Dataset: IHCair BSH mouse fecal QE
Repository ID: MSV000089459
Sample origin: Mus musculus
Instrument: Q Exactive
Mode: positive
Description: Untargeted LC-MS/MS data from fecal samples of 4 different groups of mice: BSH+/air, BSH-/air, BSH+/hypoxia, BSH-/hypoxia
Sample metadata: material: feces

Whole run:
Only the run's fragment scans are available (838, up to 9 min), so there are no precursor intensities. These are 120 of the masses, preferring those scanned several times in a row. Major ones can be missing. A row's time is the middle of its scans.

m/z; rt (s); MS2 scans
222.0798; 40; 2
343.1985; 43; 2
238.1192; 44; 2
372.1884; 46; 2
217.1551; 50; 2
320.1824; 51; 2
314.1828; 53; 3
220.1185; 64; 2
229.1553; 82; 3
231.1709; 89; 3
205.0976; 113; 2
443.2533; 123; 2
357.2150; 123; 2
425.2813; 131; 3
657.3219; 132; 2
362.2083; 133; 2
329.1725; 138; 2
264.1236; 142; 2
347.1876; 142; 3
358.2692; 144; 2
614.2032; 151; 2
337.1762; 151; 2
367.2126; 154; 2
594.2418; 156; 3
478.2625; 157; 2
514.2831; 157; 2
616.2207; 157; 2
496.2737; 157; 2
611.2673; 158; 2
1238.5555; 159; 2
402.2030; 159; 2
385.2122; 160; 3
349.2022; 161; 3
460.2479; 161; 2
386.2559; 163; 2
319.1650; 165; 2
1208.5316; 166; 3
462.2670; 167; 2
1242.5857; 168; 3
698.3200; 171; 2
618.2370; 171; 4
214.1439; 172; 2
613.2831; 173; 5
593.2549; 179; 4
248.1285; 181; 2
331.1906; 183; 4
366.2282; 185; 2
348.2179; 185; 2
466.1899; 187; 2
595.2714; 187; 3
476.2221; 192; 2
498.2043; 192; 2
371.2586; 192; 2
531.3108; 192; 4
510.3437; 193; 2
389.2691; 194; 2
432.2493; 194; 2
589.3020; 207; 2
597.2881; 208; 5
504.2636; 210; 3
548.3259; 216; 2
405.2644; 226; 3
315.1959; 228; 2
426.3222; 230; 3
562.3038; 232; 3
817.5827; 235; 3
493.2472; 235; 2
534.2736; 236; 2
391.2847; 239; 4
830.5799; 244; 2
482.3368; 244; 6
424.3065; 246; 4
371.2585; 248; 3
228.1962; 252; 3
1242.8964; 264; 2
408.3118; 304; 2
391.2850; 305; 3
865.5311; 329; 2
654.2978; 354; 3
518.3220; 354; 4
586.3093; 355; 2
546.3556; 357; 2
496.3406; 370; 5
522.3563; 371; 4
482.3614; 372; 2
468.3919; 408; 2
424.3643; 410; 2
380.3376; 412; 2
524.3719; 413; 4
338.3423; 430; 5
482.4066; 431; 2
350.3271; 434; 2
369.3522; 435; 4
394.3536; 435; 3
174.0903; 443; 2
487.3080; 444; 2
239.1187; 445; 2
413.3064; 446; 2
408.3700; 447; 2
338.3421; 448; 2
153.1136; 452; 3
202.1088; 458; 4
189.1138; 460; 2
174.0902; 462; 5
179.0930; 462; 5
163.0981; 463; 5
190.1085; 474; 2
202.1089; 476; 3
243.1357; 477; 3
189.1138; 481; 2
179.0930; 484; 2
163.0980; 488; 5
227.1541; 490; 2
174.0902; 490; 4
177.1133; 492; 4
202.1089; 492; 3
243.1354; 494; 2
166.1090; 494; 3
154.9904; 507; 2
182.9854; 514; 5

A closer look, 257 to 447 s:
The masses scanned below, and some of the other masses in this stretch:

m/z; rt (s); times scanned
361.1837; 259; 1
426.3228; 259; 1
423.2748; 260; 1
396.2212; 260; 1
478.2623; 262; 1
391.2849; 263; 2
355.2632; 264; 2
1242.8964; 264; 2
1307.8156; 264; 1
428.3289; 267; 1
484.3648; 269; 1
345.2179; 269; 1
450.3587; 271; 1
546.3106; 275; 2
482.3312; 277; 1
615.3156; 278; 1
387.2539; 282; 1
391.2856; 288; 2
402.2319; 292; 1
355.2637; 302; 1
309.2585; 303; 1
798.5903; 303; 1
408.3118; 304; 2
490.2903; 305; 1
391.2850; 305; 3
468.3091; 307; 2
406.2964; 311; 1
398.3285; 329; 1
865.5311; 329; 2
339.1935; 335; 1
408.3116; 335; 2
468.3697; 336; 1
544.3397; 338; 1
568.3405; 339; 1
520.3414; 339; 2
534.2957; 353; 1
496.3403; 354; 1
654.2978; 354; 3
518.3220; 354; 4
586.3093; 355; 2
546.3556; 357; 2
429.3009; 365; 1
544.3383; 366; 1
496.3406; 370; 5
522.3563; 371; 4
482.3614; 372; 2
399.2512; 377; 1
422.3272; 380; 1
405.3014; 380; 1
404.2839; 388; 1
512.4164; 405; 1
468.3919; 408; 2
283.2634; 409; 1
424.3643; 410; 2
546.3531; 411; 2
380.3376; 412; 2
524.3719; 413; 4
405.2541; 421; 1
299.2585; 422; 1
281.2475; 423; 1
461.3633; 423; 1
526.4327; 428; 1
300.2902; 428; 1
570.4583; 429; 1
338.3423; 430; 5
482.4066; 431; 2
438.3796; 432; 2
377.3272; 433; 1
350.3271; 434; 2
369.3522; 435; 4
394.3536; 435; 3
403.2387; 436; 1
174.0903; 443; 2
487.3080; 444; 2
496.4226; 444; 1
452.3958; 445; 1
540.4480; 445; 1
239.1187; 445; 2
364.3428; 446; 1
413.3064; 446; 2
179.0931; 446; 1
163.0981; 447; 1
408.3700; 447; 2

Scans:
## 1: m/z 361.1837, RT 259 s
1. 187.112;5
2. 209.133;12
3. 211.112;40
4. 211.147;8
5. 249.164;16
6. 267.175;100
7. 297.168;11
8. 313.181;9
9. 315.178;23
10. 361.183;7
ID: The ion is best explained as C21H29O3S+.
Assigned peaks:
- 361.183: precursor
- 315.178: C20H27OS+ loss of CH2O2
- 313.181: C20H25O3+ loss of CH4S
- 297.168: C20H25S+ loss of CH2O2 + H2O
- 267.175: C19H23O+ loss of C2H6O2S
- 249.164: C19H21+
- 211.112: C15H15O+
- 209.133: C16H17+
- 187.112: C13H15O+

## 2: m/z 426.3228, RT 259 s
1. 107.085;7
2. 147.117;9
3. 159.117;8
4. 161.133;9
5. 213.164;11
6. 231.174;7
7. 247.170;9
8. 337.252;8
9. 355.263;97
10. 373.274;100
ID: [M+NH4]+ of C24H40O5, probably Muricholic acid, CC(CCC(=O)O)C1CCC2C3C(O)C(O)C4CC(O)CCC4(C)C3CCC12C. Class: Steroids and steroid derivatives.
Assigned peaks:
- 373.274: C24H37O3+ loss of 2 H2O + NH3
- 355.263: C24H35O2+
- 337.252: C24H33O+
- 231.174: C16H23O+
- 213.164: C16H21+
- 161.133: C12H17+
- 159.117: C12H15+
- 147.117: C11H15+
- 107.085: C8H11+
Candidates for C24H40O5 [M+NH4]+, with the chance of each:
- Muricholic acid, CC(CCC(=O)O)C1CCC2C3C(O)C(O)C4CC(O)CCC4(C)C3CCC12C (0.71)
- CC(CCC(=O)O)C1CCC2C3C(O)CC4CC(O)CCC4(C)C3C(O)CC12C (0.05)
- not listed (0.24)

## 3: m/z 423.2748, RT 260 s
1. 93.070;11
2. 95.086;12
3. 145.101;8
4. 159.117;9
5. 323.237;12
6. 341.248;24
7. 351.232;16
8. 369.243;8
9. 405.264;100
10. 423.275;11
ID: Ion C24H39O6+, likely [M+H]+ of C24H38O6; structure open.
Assigned peaks:
- 423.275: precursor
- 405.264: C24H37O5+ loss of H2O
- 369.243: C24H33O3+ loss of 3 H2O
- 351.232: C24H31O2+
- 341.248: C23H33O2+
- 323.237: C23H31O+
- 159.117: C12H15+
- 145.101: C11H13+
- 95.086: C7H11+
- 93.070: C7H9+

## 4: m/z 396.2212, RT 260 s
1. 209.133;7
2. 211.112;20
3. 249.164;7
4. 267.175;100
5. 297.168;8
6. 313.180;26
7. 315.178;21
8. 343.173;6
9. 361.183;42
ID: Ion C21H34NO4S+, likely [M+NH4]+ of C21H30O4S; structure open.
Assigned peaks:
- 361.183: C21H29O3S+ loss of H2O + NH3
- 343.173: C21H27O2S+ loss of 2 H2O + NH3
- 315.178: C20H27OS+
- 313.180: C20H25O3+
- 297.168: C20H25S+
- 267.175: C19H23O+
- 249.164: C19H21+
- 211.112: C15H15O+
- 209.133: C16H17+

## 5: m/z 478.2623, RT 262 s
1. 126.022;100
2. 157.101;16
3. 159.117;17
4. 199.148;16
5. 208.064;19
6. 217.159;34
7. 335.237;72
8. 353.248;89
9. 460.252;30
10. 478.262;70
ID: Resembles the [M+H-2H2O]+ spectrum of taurohyocholic acid (CC(CCC(=O)NCCS(=O)(=O)O)C1CCC2C3C(O)C(O)C4CC(O)CCC4(C)C3CCC12C, m/z 480.2778); the precursor differs by -H2. Ion formula C26H40NO5S+. The scaffold is a hypothesis.
Assigned peaks:
- 478.262: precursor
- 460.252: C26H38NO4S+ loss of H2O
- 353.248: C24H33O2+
- 335.237: C24H31O+
- 208.064: C7H14NO4S+
- 199.148: C15H19+
- 159.117: C12H15+
- 157.101: C12H13+
- 126.022: C2H8NO3S+

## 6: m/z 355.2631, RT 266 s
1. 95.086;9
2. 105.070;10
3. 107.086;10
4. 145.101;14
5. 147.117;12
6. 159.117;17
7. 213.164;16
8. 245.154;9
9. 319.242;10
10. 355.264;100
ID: Ion formula C24H35O2+; adduct and structure open. Class: Steroids and steroid derivatives.
Assigned peaks:
- 355.264: precursor
- 319.242: C24H31+ loss of 2 H2O
- 245.154: C16H21O2+
- 213.164: C16H21+
- 159.117: C12H15+
- 147.117: C11H15+
- 145.101: C11H13+
- 107.086: C8H11+
- 105.070: C8H9+
- 95.086: C7H11+

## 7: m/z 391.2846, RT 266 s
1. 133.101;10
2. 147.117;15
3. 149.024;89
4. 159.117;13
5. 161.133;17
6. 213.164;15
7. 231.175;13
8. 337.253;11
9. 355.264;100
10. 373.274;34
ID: Elutes with scan 2, and together they fit one molecule, C24H40O5, as [M+NH4]+ there and [M+H-H2O]+ here. That would make the ion C24H39O4+.
Assigned peaks:
- 373.274: C24H37O3+ loss of H2O
- 355.264: C24H35O2+ loss of 2 H2O
- 337.253: C24H33O+ loss of 3 H2O
- 231.175: C16H23O+
- 213.164: C16H21+
- 161.133: C12H17+
- 159.117: C12H15+
- 149.024: C8H5O3+
- 147.117: C11H15+
- 133.101: C10H13+

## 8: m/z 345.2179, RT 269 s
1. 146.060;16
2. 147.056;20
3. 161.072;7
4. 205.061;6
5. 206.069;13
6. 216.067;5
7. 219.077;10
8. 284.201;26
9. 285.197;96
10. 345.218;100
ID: Ion C20H29N2O3+, likely [M+H]+ of C20H28N2O3; structure open.
Assigned peaks:
- 345.218: precursor
- 285.197: C18H25N2O+ loss of C2H4O2
- 284.201: C19H26NO+ loss of CH3NO2
- 219.077: C11H11N2O3+
- 216.067: C12H10NO3+
- 206.069: C10H10N2O3+•
- 205.061: C10H9N2O3+
- 161.072: C9H9N2O+
- 147.056: C8H7N2O+
- 146.060: C9H8NO+

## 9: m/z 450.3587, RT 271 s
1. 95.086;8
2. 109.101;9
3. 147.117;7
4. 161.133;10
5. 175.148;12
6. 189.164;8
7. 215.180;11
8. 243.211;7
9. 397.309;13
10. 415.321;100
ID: Ion formula C27H48NO4+; adduct and structure open. Class: Steroids and steroid derivatives.
Assigned peaks:
- 415.321: C27H43O3+ loss of H2O + NH3
- 243.211: C18H27+
- 215.180: C16H23+
- 189.164: C14H21+
- 175.148: C13H19+
- 161.133: C12H17+
- 147.117: C11H15+
- 109.101: C8H13+
- 95.086: C7H11+

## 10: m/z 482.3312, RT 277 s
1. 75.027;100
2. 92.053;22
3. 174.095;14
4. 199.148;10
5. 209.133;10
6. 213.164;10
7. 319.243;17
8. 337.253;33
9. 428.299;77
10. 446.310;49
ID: Ion C27H48NO4S+, likely [M+H]+ of C27H47NO4S; structure open. Class: Steroids and steroid derivatives.
Assigned peaks:
- 446.310: C27H44NO2S+ loss of 2 H2O
- 428.299: C27H42NOS+ loss of 3 H2O
- 337.253: C24H33O+
- 319.243: C24H31+
- 213.164: C16H21+
- 209.133: C16H17+
- 199.148: C15H19+
- 174.095: C8H16NOS+
- 92.053: C3H10NS+
- 75.027: C3H7S+
Candidates for C27H47NO4S [M+H]+, with the chance of each:
- CSCCNC(=O)CCC(C)C1CCC2C3C(O)CC4CC(O)CCC4(C)C3CC(O)C12C (0.45)
- CSCCNC(=O)CCC(C)C1CCC2C3C(O)C(O)C4CC(O)CCC4(C)C3CCC12C (0.14)
- CSCCNC(=O)CCC(C)C1C(O)CC2C3C(O)CC4CC(O)CCC4(C)C3CCC21C (in silico) (0.03)
- not listed (0.38)

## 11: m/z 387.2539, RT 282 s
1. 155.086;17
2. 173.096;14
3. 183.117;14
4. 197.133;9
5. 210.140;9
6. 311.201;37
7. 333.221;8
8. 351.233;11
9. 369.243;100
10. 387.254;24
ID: Ion formula C24H35O4+; adduct and structure open. Class: Steroids and steroid derivatives.
Assigned peaks:
- 387.254: precursor
- 369.243: C24H33O3+ loss of H2O
- 351.233: C24H31O2+ loss of 2 H2O
- 333.221: C24H29O+ loss of 3 H2O
- 311.201: C21H27O2+ loss of C3H8O2
- 197.133: C15H17+
- 183.117: C14H15+
- 173.096: C12H13O+
- 155.086: C12H11+

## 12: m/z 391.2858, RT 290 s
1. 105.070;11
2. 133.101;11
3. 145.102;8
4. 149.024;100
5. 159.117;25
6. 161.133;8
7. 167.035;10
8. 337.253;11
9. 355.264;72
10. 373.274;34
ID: Ion formula C24H39O4+; adduct and structure open. Class: Steroids and steroid derivatives.
Assigned peaks:
- 373.274: C24H37O3+ loss of H2O
- 355.264: C24H35O2+ loss of 2 H2O
- 337.253: C24H33O+ loss of 3 H2O
- 167.035: C8H7O4+
- 161.133: C12H17+
- 159.117: C12H15+
- 149.024: C8H5O3+
- 145.102: C11H13+
- 133.101: C10H13+
- 105.070: C8H9+

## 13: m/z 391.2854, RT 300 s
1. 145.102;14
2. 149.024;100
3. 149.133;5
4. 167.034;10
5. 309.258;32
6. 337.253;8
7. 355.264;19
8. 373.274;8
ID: Level 3: C24H38O4 | [M+H]+ | 12-Ketolithocholic acid or isomer | CC(CCC(=O)O)C1CCC2C3CCC4CC(O)CCC4(C)C3CC(=O)C12C. Class: Lipids and lipid-like molecules > Steroids and steroid derivatives.
Assigned peaks:
- 373.274: C24H37O3+ loss of H2O
- 355.264: C24H35O2+ loss of 2 H2O
- 337.253: C24H33O+ loss of 3 H2O
- 309.258: C23H33+
- 167.034: C8H7O4+
- 149.133: C11H17+
- 149.024: C8H5O3+
- 145.102: C11H13+

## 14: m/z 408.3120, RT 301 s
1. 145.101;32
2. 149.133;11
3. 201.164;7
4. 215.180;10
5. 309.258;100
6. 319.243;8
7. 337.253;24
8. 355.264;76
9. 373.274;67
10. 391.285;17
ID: Elutes with scan 13, and together they fit one molecule, C24H38O4, as [M+H]+ there and [M+NH4]+ here. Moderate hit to 12-Ketolithocholic acid, CC(CCC(=O)O)C1CCC2C3CCC4CC(O)CCC4(C)C3CC(=O)C12C; C24H38O4 as [M+NH4]+. The formula is firmer than the structure. (Lipids and lipid-like molecules / Steroids and steroid derivatives).
Assigned peaks:
- 391.285: C24H39O4+ loss of NH3
- 373.274: C24H37O3+ loss of H2O + NH3
- 355.264: C24H35O2+ loss of 2 H2O + NH3
- 337.253: C24H33O+
- 309.258: C23H33+
- 215.180: C16H23+
- 201.164: C15H21+
- 149.133: C11H17+
- 145.101: C11H13+

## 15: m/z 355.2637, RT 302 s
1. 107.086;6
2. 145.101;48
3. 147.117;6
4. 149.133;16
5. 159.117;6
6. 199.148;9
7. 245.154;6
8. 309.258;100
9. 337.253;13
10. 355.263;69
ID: Appears at about the same time as scan 13, and together they fit one molecule, C24H38O4, as [M+H]+ there and [M+H-2H2O]+ here. So this ion is probably C24H35O2+.
Assigned peaks:
- 355.263: precursor
- 337.253: C24H33O+ loss of H2O
- 309.258: C23H33+ loss of CH2O2
- 245.154: C16H21O2+
- 199.148: C15H19+
- 159.117: C12H15+
- 149.133: C11H17+
- 147.117: C11H15+
- 145.101: C11H13+
- 107.086: C8H11+

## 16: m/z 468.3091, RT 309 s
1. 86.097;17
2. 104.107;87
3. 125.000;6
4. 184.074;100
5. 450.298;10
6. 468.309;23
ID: Lipid: LPC 14:0 (C22H46NO7P, [M+H]+).
Assigned peaks:
- 468.309: precursor
- 450.298: C22H45NO6P+ loss of H2O
- 184.074: C5H15NO4P+
- 125.000: C2H6O4P+
- 104.107: C5H14NO+
- 86.097: C5H12N+

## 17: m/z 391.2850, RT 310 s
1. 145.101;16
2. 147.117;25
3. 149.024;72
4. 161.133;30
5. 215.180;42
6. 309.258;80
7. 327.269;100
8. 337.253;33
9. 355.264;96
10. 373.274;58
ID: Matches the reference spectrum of 12-Ketolithocholic acid. Formula C24H38O4, ion [M+H]+, structure CC(CCC(=O)O)C1CCC2C3CCC4CC(O)CCC4(C)C3CC(=O)C12C. Belongs to Steroids and steroid derivatives.
Assigned peaks:
- 373.274: C24H37O3+ loss of H2O
- 355.264: C24H35O2+ loss of 2 H2O
- 337.253: C24H33O+ loss of 3 H2O
- 327.269: C23H35O+ loss of CH2O2 + H2O
- 309.258: C23H33+
- 215.180: C16H23+
- 161.133: C12H17+
- 149.024: C8H5O3+
- 147.117: C11H15+
- 145.101: C11H13+

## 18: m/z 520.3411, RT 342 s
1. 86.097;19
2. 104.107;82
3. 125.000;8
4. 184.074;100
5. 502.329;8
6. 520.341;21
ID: Level 3: LPC 18:2 | C26H50NO7P | [M+H]+.
Assigned peaks:
- 520.341: precursor
- 502.329: C26H49NO6P+ loss of H2O
- 184.074: C5H15NO4P+
- 125.000: C2H6O4P+
- 104.107: C5H14NO+
- 86.097: C5H12N+

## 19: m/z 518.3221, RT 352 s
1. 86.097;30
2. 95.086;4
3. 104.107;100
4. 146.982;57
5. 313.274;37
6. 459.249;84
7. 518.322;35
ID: C24H50NO7P, seen as [M+Na]+: LPC 16:0. Branching and the place of the chain on the backbone are not determined. Belongs to lysophosphatidylcholine.
Assigned peaks:
- 518.322: precursor
- 459.249: C21H41NaO7P+ loss of C3H9N
- 313.274: C19H37O3+
- 146.982: C2H5NaO4P+
- 104.107: C5H14NO+
- 95.086: C7H11+
- 86.097: C5H12N+

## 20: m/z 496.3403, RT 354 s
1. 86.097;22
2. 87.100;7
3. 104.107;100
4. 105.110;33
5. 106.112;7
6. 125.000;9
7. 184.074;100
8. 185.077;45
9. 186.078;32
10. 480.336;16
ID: Comes out with scan 19, and the two masses fit one molecule, C24H50NO7P, as [M+Na]+ there and [M+H]+ here. LPC 16:0, C24H50NO7P, [M+H]+; lysophosphatidylcholine by its class-specific fragments.
Assigned peaks:
- 184.074: C5H15NO4P+
- 125.000: C2H6O4P+
- 104.107: C5H14NO+
- 86.097: C5H12N+

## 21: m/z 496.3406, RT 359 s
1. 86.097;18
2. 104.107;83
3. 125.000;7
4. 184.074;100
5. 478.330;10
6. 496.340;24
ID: Level 3: LPC 16:0 | C24H50NO7P | [M+H]+.
Assigned peaks:
- 496.340: precursor
- 478.330: C24H49NO6P+ loss of H2O
- 184.074: C5H15NO4P+
- 125.000: C2H6O4P+
- 104.107: C5H14NO+
- 86.097: C5H12N+

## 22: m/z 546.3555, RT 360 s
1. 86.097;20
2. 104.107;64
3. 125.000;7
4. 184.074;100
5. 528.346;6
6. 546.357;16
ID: Lipid: LPC 20:3 (C28H52NO7P, [M+H]+).
Assigned peaks:
- 546.357: precursor
- 528.346: C28H51NO6P+ loss of H2O
- 184.074: C5H15NO4P+
- 125.000: C2H6O4P+
- 104.107: C5H14NO+
- 86.097: C5H12N+

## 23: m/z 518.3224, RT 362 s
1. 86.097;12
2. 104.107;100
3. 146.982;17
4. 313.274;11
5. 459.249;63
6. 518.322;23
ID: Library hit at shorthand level: LPC 16:0 | C24H50NO7P | [M+Na]+. Compound class: lysophosphatidylcholine.
Assigned peaks:
- 518.322: precursor
- 459.249: C21H41NaO7P+ loss of C3H9N
- 313.274: C19H37O3+
- 146.982: C2H5NaO4P+
- 104.107: C5H14NO+
- 86.097: C5H12N+

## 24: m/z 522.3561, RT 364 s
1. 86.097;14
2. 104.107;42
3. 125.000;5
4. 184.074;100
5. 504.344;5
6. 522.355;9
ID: [M+H]+ of LPC 18:1, C26H52NO7P (rule-based lipid annotation).
Assigned peaks:
- 522.355: precursor
- 504.344: C26H51NO6P+ loss of H2O
- 184.074: C5H15NO4P+
- 125.000: C2H6O4P+
- 104.107: C5H14NO+
- 86.097: C5H12N+

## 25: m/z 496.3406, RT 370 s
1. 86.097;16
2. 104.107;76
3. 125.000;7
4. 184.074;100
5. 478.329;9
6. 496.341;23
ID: Fragments are those of a lysophosphatidylcholine. Mass fits LPC 16:0, C24H50NO7P, as [M+H]+.
Assigned peaks:
- 496.341: precursor
- 478.329: C24H49NO6P+ loss of H2O
- 184.074: C5H15NO4P+
- 125.000: C2H6O4P+
- 104.107: C5H14NO+
- 86.097: C5H12N+

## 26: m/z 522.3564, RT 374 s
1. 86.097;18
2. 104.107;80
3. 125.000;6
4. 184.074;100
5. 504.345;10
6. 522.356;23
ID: lysophosphatidylcholine; LPC 18:1; C26H52NO7P; [M+H]+. The chain is known only by its carbons and double bonds.
Assigned peaks:
- 522.356: precursor
- 504.345: C26H51NO6P+ loss of H2O
- 184.074: C5H15NO4P+
- 125.000: C2H6O4P+
- 104.107: C5H14NO+
- 86.097: C5H12N+

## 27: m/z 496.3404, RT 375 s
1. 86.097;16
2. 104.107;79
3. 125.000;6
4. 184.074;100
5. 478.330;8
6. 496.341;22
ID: Lipid: LPC 16:0 (C24H50NO7P, [M+H]+).
Assigned peaks:
- 496.341: precursor
- 478.330: C24H49NO6P+ loss of H2O
- 184.074: C5H15NO4P+
- 125.000: C2H6O4P+
- 104.107: C5H14NO+
- 86.097: C5H12N+

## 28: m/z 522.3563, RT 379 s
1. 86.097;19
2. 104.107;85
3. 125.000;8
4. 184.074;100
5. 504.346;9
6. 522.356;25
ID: LPC 18:1, C26H52NO7P, [M+H]+; lysophosphatidylcholine by its class-specific fragments.
Assigned peaks:
- 522.356: precursor
- 504.346: C26H51NO6P+ loss of H2O
- 184.074: C5H15NO4P+
- 125.000: C2H6O4P+
- 104.107: C5H14NO+
- 86.097: C5H12N+

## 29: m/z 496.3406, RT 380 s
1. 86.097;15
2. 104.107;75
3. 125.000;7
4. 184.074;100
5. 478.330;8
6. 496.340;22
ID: Fragments are those of a lysophosphatidylcholine. Mass fits LPC 16:0, C24H50NO7P, as [M+H]+. Branching and the place of the chain on the backbone are not determined.
Assigned peaks:
- 496.340: precursor
- 478.330: C24H49NO6P+ loss of H2O
- 184.074: C5H15NO4P+
- 125.000: C2H6O4P+
- 104.107: C5H14NO+
- 86.097: C5H12N+

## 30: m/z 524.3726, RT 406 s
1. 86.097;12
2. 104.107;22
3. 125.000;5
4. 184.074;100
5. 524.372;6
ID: lysophosphatidylcholine; LPC 18:0; C26H54NO7P; [M+H]+.
Assigned peaks:
- 524.372: precursor
- 184.074: C5H15NO4P+
- 125.000: C2H6O4P+
- 104.107: C5H14NO+
- 86.097: C5H12N+

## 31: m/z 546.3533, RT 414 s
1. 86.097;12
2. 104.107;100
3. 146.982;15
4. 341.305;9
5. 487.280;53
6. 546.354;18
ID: Comes out with scan 30, and the two masses fit one molecule, C26H54NO7P, as [M+H]+ there and [M+Na]+ here. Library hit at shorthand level: LPC 18:0 | C26H54NO7P | [M+Na]+. Class: lysophosphatidylcholine.
Assigned peaks:
- 546.354: precursor
- 487.280: C23H45NaO7P+ loss of C3H9N
- 341.305: C21H41O3+
- 146.982: C2H5NaO4P+
- 104.107: C5H14NO+
- 86.097: C5H12N+

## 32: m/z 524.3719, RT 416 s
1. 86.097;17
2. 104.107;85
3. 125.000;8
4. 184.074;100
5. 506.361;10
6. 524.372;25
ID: Fragments are those of a lysophosphatidylcholine. Mass fits LPC 18:0, C26H54NO7P, as [M+H]+. Branching and the place of the chain on the backbone are not determined.
Assigned peaks:
- 524.372: precursor
- 506.361: C26H53NO6P+ loss of H2O
- 184.074: C5H15NO4P+
- 125.000: C2H6O4P+
- 104.107: C5H14NO+
- 86.097: C5H12N+

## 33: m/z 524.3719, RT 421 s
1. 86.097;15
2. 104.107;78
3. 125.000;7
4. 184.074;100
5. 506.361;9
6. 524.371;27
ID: lysophosphatidylcholine; LPC 18:0; C26H54NO7P; [M+H]+.
Assigned peaks:
- 524.371: precursor
- 506.361: C26H53NO6P+ loss of H2O
- 184.074: C5H15NO4P+
- 125.000: C2H6O4P+
- 104.107: C5H14NO+
- 86.097: C5H12N+

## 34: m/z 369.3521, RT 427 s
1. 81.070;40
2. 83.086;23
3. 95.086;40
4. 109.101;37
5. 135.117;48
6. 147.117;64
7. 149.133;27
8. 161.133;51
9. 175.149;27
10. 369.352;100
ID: Ion formula C27H45+; adduct and structure open. Class: Steroids and steroid derivatives.
Assigned peaks:
- 369.352: precursor
- 175.149: C13H19+
- 161.133: C12H17+
- 149.133: C11H17+
- 147.117: C11H15+
- 135.117: C10H15+
- 109.101: C8H13+
- 95.086: C7H11+
- 83.086: C6H11+
- 81.070: C6H9+

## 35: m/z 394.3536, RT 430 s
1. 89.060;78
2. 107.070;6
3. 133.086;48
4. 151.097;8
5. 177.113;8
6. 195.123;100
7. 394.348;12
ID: Ion C21H48NO5+, likely [M+NH4]+ of C21H44O5; structure open. Class: Organooxygen compounds.
Assigned peaks:
- 195.123: C8H19O5+
- 151.097: C6H15O4+
- 107.070: C4H11O3+
Candidates for C21H44O5 [M+NH4]+, with the chance of each:
- 2-[2-[2-(2-tridecoxyethoxy)ethoxy]ethoxy]ethanol, CCCCCCCCCCCCCOCCOCCOCCOCCO (0.13)
- 2-[2-[2-(2-tridecan-7-yloxyethoxy)ethoxy]ethoxy]ethanol, CCCCCCC(CCCCCC)OCCOCCOCCOCCO (0.06)
- CCCCCCCCCCCC(C)OCCOCCOCCOCCO (in silico) (0.04)
- not listed (0.77)

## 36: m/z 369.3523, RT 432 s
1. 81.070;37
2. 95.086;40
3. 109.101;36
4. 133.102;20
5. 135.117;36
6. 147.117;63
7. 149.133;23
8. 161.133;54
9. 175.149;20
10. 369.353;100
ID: Ion formula C27H45+; adduct and structure open. Class: Steroids and steroid derivatives.
Assigned peaks:
- 369.353: precursor
- 175.149: C13H19+
- 161.133: C12H17+
- 149.133: C11H17+
- 147.117: C11H15+
- 135.117: C10H15+
- 133.102: C10H13+
- 109.101: C8H13+
- 95.086: C7H11+
- 81.070: C6H9+

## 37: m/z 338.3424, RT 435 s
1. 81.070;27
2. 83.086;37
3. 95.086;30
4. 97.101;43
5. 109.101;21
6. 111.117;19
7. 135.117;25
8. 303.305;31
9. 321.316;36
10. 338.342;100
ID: Ion C22H44NO+, likely [M+H]+ of C22H43NO; structure open. Class: Fatty Acyls.
Assigned peaks:
- 338.342: precursor
- 321.316: C22H41O+ loss of NH3
- 303.305: C22H39+ loss of H2O + NH3
- 135.117: C10H15+
- 111.117: C8H15+
- 109.101: C8H13+
- 97.101: C7H13+
- 95.086: C7H11+
- 83.086: C6H11+
- 81.070: C6H9+

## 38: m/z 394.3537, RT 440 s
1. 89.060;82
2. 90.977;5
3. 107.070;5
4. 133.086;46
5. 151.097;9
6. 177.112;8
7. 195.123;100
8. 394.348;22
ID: Ion C21H48NO5+, likely [M+NH4]+ of C21H44O5; structure open. Class: Organooxygen compounds.
Assigned peaks:
- 195.123: C8H19O5+
- 151.097: C6H15O4+
- 107.070: C4H11O3+
Candidates for C21H44O5 [M+NH4]+, with the chance of each:
- 2-[2-[2-(2-tridecoxyethoxy)ethoxy]ethoxy]ethanol, CCCCCCCCCCCCCOCCOCCOCCOCCO (0.13)
- 2-[2-[2-(2-tridecan-7-yloxyethoxy)ethoxy]ethoxy]ethanol, CCCCCCC(CCCCCC)OCCOCCOCCOCCO (0.06)
- CCCCCCCCCCCC(C)OCCOCCOCCOCCO (in silico) (0.04)
- not listed (0.77)

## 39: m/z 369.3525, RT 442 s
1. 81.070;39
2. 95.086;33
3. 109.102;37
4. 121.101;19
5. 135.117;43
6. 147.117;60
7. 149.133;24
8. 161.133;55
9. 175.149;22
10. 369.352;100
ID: Level 4: C27H45+.
Assigned peaks:
- 369.352: precursor
- 175.149: C13H19+
- 161.133: C12H17+
- 149.133: C11H17+
- 147.117: C11H15+
- 135.117: C10H15+
- 121.101: C9H13+
- 109.102: C8H13+
- 95.086: C7H11+
- 81.070: C6H9+

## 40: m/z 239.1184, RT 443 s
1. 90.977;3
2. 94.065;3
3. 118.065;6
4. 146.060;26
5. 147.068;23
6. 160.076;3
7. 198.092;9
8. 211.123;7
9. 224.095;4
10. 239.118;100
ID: Ion formula C15H15N2O+; adduct and structure open.
Assigned peaks:
- 239.118: precursor
- 224.095: C14H12N2O+•
- 211.123: C14H15N2+ loss of CO
- 198.092: C13H12NO+ loss of C2H3N
- 160.076: C10H10NO+ loss of C5H5N
- 147.068: C9H9NO+•
- 146.060: C9H8NO+ loss of C6H7N
- 118.065: C8H8N+
- 94.065: C6H8N+

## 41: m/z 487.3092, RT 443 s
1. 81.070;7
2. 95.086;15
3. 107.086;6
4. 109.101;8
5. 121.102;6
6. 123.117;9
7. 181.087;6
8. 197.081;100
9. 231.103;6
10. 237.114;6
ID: Ion formula C29H43O6+; adduct and structure open. Class: Prenol lipids.
Assigned peaks:
- 231.103: C14H15O3+
- 197.081: C10H13O4+
- 181.087: C10H13O3+
- 123.117: C9H15+
- 121.102: C9H13+
- 109.101: C8H13+
- 107.086: C8H11+
- 95.086: C7H11+
- 81.070: C6H9+

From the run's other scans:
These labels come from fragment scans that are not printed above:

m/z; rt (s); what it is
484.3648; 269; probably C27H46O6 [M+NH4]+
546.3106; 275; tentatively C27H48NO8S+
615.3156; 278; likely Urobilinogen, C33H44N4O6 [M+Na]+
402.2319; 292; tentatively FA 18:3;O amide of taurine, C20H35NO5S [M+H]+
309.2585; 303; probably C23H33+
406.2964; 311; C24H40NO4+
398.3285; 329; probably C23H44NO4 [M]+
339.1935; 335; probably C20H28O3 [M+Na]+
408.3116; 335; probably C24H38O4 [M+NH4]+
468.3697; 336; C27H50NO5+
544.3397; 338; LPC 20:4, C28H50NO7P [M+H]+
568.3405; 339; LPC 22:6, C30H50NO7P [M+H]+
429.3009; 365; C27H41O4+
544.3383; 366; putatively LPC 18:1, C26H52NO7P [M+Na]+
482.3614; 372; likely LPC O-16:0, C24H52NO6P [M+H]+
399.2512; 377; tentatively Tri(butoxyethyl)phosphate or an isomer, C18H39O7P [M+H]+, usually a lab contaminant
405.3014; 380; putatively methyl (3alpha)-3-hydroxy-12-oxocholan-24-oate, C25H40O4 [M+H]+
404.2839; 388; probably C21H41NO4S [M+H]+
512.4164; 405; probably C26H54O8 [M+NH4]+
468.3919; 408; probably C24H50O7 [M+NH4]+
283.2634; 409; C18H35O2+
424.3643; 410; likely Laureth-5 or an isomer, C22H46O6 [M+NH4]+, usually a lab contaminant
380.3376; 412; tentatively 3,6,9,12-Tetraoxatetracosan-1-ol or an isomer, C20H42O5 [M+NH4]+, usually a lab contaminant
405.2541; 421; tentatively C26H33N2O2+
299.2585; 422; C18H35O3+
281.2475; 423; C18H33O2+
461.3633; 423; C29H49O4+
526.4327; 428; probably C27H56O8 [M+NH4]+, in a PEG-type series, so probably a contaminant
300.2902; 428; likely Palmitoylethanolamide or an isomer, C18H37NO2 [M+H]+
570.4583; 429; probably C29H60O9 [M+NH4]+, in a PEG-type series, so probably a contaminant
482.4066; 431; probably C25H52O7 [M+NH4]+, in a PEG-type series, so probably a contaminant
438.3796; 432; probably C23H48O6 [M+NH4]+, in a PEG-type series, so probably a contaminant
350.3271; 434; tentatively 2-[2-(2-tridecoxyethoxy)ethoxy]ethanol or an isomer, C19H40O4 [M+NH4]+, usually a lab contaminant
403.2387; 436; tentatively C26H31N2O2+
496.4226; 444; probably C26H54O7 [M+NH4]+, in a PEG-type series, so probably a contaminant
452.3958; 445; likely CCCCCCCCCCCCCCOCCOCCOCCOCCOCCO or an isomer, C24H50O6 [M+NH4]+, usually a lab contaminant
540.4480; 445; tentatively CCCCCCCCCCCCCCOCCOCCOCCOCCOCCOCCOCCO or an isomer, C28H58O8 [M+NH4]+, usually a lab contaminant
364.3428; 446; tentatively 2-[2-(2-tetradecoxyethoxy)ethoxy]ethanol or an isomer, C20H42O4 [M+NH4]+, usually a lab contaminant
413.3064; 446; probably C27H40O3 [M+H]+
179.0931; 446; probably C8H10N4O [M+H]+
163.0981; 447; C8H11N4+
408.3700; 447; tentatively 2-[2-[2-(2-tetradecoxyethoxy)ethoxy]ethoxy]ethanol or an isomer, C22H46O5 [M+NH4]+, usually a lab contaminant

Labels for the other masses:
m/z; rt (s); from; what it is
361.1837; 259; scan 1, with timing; probably [M+H-H2O]+ of the molecule that gives 396.2212 (C21H30O4S)
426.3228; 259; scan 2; likely Muricholic acid, C24H40O5 [M+NH4]+
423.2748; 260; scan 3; probably C24H38O6 [M+H]+
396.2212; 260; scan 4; probably C21H30O4S [M+NH4]+
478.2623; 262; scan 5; C26H40NO5S+
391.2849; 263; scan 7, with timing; probably [M+H-H2O]+ of the molecule that gives 426.3228 (likely Muricholic acid)
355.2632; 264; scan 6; C24H35O2+
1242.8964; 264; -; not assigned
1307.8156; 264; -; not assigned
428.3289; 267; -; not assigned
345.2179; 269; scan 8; probably C20H28N2O3 [M+H]+
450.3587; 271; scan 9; C27H48NO4+
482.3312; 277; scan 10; probably C27H47NO4S [M+H]+
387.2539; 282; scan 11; C24H35O4+
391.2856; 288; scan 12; C24H39O4+
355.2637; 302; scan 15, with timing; probably [M+H-2H2O]+ of the molecule that gives 391.2850 (putatively 12-Ketolithocholic acid)
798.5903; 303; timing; probably [2M+NH4]+ of the molecule that gives 391.2850 (putatively 12-Ketolithocholic acid)
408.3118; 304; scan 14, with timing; probably [M+NH4]+ of the molecule that gives 391.2850 (putatively 12-Ketolithocholic acid)
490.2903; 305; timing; probably [M+Na]+ of the molecule that gives 468.3091 (LPC 14:0)
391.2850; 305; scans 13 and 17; putatively 12-Ketolithocholic acid, C24H38O4 [M+H]+
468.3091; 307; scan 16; LPC 14:0, C22H46NO7P [M+H]+
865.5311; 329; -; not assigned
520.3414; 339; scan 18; LPC 18:2, C26H50NO7P [M+H]+
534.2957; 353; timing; probably [M+K]+ of the molecule that gives 496.3403 (LPC 16:0)
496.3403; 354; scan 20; LPC 16:0, C24H50NO7P [M+H]+
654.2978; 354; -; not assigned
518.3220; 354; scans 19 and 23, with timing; probably [M+Na]+ of the molecule that gives 496.3403 (LPC 16:0)
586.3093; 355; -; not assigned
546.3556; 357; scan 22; LPC 20:3, C28H52NO7P [M+H]+
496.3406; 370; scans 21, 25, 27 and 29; LPC 16:0, C24H50NO7P [M+H]+
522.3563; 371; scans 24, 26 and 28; LPC 18:1, C26H52NO7P [M+H]+
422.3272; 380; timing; probably [M+NH4]+ of the molecule that gives 405.3014 (C25H40O4)
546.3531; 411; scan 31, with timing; probably [M+Na]+ of the molecule that gives 524.3719 (LPC 18:0)
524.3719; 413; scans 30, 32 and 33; LPC 18:0, C26H54NO7P [M+H]+
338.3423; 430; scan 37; probably C22H43NO [M+H]+
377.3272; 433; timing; probably [M+H]+ of the molecule that gives 394.3536 (C21H44O5), in a PEG-type series, so probably a contaminant
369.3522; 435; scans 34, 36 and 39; C27H45+
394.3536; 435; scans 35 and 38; probably C21H44O5 [M+NH4]+, in a PEG-type series, so probably a contaminant
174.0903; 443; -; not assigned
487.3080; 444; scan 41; C29H43O6+
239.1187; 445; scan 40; C15H15N2O+

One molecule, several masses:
- At 259 s, 2 masses probably come from one molecule, likely Muricholic acid (C24H40O5): 426.3228 [M+NH4]+ and 391.2849 [M+H-H2O]+.
- At 260 s, 2 masses probably come from one molecule, C21H30O4S: 396.2212 [M+NH4]+ and 361.1837 [M+H-H2O]+.
- At 305 s, 4 masses probably come from one molecule, putatively 12-Ketolithocholic acid (C24H38O4): 391.2850 [M+H]+, 408.3118 [M+NH4]+, 355.2637 [M+H-2H2O]+ and 798.5903 [2M+NH4]+.
- At 307 s, 2 masses probably come from one molecule, LPC 14:0 (C22H46NO7P): 468.3091 [M+H]+ and 490.2903 [M+Na]+.
- At 354 s, 3 masses probably come from one molecule, LPC 16:0 (C24H50NO7P): 496.3403 [M+H]+, 518.3220 [M+Na]+ and 534.2957 [M+K]+.
- At 380 s, 2 masses probably come from one molecule, putatively methyl (3alpha)-3-hydroxy-12-oxocholan-24-oate (C25H40O4): 405.3014 [M+H]+ and 422.3272 [M+NH4]+.
- At 413 s, 2 masses probably come from one molecule, LPC 18:0 (C26H54NO7P): 524.3719 [M+H]+ and 546.3531 [M+Na]+.
- At 435 s, 2 masses probably come from one molecule, C21H44O5, in a PEG-type series, so probably a contaminant: 394.3536 [M+NH4]+ and 377.3272 [M+H]+.